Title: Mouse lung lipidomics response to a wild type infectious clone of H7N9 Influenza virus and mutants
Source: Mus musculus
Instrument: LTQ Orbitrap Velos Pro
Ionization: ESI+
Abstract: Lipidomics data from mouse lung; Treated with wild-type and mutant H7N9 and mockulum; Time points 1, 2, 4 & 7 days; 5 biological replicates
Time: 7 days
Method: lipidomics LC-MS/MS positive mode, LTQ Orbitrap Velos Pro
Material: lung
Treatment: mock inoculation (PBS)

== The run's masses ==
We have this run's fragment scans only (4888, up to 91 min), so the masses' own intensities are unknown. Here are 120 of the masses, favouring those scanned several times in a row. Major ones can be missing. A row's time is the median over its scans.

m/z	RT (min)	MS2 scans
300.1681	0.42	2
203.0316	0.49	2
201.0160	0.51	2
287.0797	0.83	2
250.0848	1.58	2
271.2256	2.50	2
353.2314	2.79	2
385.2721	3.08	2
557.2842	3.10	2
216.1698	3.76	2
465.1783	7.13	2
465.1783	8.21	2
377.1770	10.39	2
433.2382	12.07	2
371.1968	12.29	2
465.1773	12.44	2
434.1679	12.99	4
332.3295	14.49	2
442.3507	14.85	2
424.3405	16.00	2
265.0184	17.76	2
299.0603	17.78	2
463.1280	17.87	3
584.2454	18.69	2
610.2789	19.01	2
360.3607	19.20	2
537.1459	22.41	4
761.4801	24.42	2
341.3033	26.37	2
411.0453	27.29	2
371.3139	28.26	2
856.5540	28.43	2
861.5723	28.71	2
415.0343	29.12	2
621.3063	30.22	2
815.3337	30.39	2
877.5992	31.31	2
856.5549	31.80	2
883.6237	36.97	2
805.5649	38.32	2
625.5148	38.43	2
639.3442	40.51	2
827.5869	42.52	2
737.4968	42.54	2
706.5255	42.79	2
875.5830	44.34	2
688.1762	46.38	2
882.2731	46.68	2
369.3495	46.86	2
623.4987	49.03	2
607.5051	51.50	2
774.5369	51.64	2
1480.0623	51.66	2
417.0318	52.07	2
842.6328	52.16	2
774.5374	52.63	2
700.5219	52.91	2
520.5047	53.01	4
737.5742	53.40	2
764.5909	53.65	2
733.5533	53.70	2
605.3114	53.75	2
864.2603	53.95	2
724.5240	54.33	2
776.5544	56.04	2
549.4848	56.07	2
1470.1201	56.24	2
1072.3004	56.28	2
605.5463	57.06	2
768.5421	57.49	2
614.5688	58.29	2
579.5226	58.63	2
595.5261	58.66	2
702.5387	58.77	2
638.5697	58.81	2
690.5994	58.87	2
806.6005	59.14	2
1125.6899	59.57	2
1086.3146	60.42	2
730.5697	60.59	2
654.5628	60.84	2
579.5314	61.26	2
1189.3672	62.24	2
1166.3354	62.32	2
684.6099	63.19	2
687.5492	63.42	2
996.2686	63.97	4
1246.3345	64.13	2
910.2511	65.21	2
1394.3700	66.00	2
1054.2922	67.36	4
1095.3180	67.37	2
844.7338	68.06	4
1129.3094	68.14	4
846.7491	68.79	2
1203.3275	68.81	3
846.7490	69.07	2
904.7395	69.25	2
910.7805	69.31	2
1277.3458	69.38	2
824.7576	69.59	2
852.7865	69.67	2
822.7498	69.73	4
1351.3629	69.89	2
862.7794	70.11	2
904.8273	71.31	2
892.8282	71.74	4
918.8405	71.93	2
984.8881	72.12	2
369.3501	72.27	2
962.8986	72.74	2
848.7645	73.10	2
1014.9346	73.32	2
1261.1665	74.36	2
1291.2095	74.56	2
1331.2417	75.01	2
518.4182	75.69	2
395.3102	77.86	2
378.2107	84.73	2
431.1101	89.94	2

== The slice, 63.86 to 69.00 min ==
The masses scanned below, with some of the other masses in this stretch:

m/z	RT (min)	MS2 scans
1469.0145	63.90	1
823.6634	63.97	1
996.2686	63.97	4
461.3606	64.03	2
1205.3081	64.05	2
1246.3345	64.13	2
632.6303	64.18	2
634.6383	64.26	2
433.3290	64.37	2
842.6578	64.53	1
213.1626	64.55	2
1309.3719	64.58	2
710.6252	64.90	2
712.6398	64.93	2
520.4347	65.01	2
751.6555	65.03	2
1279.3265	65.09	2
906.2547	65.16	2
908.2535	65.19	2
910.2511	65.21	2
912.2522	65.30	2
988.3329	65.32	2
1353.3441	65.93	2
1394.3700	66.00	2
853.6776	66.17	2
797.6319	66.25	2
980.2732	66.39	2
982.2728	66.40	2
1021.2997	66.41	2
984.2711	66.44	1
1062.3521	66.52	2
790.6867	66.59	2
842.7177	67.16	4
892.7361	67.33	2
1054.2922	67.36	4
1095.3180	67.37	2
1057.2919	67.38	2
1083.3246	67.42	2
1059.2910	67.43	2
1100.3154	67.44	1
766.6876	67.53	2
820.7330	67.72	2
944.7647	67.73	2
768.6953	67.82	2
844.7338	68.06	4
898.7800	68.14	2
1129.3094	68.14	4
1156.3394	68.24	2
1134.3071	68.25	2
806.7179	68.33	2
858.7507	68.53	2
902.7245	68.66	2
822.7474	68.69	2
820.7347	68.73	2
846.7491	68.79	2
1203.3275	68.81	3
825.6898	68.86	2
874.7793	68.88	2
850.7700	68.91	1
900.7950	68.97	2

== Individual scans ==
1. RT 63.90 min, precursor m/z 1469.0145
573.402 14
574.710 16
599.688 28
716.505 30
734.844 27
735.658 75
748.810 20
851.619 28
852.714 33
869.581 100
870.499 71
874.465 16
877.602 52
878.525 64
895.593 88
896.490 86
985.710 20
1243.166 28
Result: Tentative composition C81H148NO17P2+. Some main peaks are unassigned, so the spectrum may be mixed.

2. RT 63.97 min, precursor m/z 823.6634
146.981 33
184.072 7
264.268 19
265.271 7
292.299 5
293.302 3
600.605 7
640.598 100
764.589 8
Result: Ion C46H93N2NaO6P+, likely [M+Na]+ of C46H93N2O6P; structure open.
Annotated peaks:
- 146.981 = C2H5NaO4P+
- 264.268 = C18H34N+
- 292.299 = C20H38N+
- 764.589 = C43H84NNaO6P+

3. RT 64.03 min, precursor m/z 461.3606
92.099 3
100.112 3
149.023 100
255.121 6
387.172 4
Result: Ion C29H49O4+, likely [M+H]+ of C29H48O4; structure open. Class: Benzene and substituted derivatives.
Annotated peaks:
- 149.023 = C8H5O3+
Ranked candidates for C29H48O4 [M+H]+:
- 1-O-decyl 2-O-undecyl benzene-1,2-dicarboxylate, CCCCCCCCCCCOC(=O)c1ccccc1C(=O)OCCCCCCCCCC (16%)
- 2-henicosoxycarbonylbenzoic acid, CCCCCCCCCCCCCCCCCCCCCOC(=O)c1ccccc1C(=O)O (10%)
- 2-O-heptan-2-yl 1-O-tetradecyl benzene-1,2-dicarboxylate, CCCCCCCCCCCCCCOC(=O)c1ccccc1C(=O)OC(C)CCCCC (3%)
- none of these (71%)

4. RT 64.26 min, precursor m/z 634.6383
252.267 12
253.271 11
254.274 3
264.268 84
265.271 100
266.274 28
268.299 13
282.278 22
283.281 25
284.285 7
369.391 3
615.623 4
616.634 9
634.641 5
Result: Tentative composition C42H82NO2+. What was isolated is the M+2 isotope of that ion.

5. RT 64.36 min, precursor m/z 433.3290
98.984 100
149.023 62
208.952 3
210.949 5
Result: Tentative composition C27H45O4+. Some main peaks are unassigned, so the spectrum may be mixed.

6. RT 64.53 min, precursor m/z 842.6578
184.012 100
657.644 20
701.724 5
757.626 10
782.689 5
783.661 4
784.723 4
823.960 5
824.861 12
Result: Tentative composition C48H93NO8P+. Class: Glycerophospholipids. This scan alone may not settle the call.
Annotated peaks:
- 783.661 = C47H92O6P+

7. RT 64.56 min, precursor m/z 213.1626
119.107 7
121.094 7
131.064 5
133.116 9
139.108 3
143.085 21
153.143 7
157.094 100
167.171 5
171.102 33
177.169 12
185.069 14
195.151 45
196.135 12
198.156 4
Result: Ion formula C16H21+; adduct and structure open. This scan alone may not settle the call. Some main peaks are unassigned, so the spectrum may be mixed.

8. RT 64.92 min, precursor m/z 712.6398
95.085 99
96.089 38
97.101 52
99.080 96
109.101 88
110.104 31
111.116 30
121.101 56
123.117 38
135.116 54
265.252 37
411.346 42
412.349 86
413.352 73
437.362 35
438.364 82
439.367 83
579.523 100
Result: Tentative composition C43H86NO6+. This scan alone may not settle the call.

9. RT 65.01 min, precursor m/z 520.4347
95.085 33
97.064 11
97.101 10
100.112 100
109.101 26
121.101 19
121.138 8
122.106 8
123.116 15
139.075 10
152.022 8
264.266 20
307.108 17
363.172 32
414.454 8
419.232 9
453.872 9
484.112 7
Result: Small ions: 139.075 C8H11O2+, 123.116 C9H15+, 121.101 C9H13+, 109.101 C8H13+, 100.112 C6H14N+, 97.101 C7H13+, 95.085 C7H11+.

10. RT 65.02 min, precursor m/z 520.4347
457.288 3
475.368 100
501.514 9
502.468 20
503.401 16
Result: Ranked ion formulas (unconfirmed): C29H62NO4S+ 0.11.

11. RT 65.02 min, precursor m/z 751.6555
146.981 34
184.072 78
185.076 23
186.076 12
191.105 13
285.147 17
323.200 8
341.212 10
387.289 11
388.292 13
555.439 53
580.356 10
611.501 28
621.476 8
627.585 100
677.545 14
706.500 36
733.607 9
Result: Unassigned.

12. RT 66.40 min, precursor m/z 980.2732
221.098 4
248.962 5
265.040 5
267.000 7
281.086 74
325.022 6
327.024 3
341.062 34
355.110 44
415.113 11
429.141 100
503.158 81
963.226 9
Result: Reads as siloxane background ion. This scan alone may not settle the call.

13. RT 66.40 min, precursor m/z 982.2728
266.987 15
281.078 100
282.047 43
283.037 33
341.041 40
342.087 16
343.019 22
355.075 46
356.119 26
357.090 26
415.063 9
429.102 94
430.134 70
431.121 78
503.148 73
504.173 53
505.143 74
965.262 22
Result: Reads as siloxane background ion. This scan alone may not settle the call.

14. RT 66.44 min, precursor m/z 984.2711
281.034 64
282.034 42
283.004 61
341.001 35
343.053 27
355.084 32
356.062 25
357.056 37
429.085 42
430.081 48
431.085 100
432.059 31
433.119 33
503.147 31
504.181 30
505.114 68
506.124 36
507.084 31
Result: Reads as siloxane background ion. This scan alone may not settle the call.

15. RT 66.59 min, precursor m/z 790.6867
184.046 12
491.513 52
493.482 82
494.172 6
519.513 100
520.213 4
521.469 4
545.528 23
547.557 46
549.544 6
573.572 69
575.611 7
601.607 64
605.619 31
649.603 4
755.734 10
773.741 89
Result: Ion formula C49H92NO6+; adduct and structure open. This scan alone may not settle the call.

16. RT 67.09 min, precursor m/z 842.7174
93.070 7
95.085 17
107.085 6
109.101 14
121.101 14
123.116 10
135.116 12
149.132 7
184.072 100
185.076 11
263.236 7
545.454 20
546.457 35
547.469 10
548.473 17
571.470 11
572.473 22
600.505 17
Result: Small ions: 149.132 C11H17+, 135.116 C10H15+, 123.116 C9H15+, 121.101 C9H13+, 109.101 C8H13+, 107.085 C8H11+, 95.085 C7H11+, 93.070 C7H9+.

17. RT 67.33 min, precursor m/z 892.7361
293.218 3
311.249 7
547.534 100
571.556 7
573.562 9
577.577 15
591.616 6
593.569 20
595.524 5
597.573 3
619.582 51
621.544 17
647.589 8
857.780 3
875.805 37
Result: Ion formula C57H98NO6+; adduct and structure open. This scan alone may not settle the call.

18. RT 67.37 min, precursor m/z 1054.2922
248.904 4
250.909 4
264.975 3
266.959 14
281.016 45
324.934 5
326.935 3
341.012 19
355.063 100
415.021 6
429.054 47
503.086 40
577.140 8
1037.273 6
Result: Reads as siloxane background ion. This scan alone may not settle the call.

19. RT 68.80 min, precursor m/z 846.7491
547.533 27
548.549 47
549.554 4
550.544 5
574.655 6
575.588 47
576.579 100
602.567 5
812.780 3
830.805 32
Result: Tentative composition C53H100NO6+.
Annotated peaks:
- 602.567 = C36H76NO5+

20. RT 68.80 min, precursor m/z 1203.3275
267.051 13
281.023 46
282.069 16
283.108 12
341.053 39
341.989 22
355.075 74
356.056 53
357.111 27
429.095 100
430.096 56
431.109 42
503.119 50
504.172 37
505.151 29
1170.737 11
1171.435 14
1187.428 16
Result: Reads as siloxane background ion. This scan alone may not settle the call.

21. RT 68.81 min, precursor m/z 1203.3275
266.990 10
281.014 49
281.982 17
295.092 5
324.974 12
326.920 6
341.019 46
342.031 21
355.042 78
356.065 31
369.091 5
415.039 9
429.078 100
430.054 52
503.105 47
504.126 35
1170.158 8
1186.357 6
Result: Reads as siloxane background ion. This scan alone may not settle the call.

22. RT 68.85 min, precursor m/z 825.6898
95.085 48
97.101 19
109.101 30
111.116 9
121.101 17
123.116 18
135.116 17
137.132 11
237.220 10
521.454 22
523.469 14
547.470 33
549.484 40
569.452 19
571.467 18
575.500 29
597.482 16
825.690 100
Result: Ion C51H94NaO6+, likely [M+Na]+ of C51H94O6; structure open. Class: Glycerolipids.
Annotated peaks:
- 95.085 = C7H11+
- 97.101 = C7H13+
- 109.101 = C8H13+
- 111.116 = C8H15+
- 121.101 = C9H13+
- 123.116 = C9H15+
- 135.116 = C10H15+
- 137.132 = C10H17+
- 237.220 = C16H29O+
- 569.452 = C35H62NaO4+
- 571.467 = C35H64NaO4+
- 597.482 = C37H66NaO4+
- 825.690 = precursor

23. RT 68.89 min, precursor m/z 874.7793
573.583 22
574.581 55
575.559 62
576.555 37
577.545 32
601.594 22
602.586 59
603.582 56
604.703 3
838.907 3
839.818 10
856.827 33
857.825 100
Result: Tentative composition C55H104NO6+. This scan alone may not settle the call.

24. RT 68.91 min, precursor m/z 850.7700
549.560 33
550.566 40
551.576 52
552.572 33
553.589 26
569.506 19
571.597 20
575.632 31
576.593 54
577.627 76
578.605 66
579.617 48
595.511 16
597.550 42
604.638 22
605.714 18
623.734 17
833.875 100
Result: Tentative composition C53H102NO6+. What was isolated is the M+2 isotope of that ion.

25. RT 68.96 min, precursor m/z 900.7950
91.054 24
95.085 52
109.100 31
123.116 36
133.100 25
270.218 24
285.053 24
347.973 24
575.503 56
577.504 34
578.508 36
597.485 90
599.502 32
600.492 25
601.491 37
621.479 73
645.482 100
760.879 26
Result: Tentative composition C57H106NO6+. Some main peaks are unassigned, so the spectrum may be mixed.

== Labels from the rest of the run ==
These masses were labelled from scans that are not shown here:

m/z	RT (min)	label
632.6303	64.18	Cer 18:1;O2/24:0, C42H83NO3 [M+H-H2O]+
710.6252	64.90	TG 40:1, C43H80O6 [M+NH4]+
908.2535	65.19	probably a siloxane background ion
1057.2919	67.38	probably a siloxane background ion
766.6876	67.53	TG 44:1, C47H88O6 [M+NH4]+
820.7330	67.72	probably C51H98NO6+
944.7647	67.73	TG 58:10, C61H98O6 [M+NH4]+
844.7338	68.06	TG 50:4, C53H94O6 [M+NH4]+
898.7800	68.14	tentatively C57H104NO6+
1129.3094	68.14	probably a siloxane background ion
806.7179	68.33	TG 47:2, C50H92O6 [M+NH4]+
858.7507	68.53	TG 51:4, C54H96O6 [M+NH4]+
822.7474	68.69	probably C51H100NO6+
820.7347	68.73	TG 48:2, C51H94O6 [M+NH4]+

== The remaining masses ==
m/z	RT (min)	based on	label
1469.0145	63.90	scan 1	tentatively C81H148NO17P2+ (the spectrum may be mixed)
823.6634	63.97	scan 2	probably C46H93N2O6P [M+Na]+
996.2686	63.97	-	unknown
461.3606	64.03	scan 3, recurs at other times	probably C29H48O4 [M+H]+ (perhaps background, or a peak's tail)
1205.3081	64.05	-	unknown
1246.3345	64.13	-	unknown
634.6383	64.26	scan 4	perhaps an isotope peak of C42H82NO2+
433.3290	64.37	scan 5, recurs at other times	tentatively C27H45O4+ (the spectrum may be mixed) (perhaps background, or a peak's tail)
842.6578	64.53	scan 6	tentatively C48H93NO8P+
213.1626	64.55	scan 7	probably C16H21+ (the spectrum may be mixed)
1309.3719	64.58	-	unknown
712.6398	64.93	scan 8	tentatively C43H86NO6+
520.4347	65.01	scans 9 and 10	unknown
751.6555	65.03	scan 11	unknown
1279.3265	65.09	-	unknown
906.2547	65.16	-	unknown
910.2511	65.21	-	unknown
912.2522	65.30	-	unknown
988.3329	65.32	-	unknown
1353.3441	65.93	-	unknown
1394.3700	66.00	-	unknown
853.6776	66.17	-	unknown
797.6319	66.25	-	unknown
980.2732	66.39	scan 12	probably a siloxane background ion
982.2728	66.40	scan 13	probably a siloxane background ion
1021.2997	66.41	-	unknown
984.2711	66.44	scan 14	probably a siloxane background ion
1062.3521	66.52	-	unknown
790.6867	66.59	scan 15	probably C49H92NO6+
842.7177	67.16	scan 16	unknown
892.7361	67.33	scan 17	probably C57H98NO6+
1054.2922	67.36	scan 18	probably a siloxane background ion
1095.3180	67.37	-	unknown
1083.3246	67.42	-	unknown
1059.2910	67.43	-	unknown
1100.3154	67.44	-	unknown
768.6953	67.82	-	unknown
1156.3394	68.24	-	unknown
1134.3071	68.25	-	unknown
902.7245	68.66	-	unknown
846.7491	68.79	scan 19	tentatively C53H100NO6+
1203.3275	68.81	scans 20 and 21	probably a siloxane background ion
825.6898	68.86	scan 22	probably C51H94O6 [M+Na]+
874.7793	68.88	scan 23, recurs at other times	tentatively C55H104NO6+ (perhaps background, or a peak's tail)
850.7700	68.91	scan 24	perhaps an isotope peak of C53H102NO6+
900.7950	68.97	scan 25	tentatively C57H106NO6+ (the spectrum may be mixed)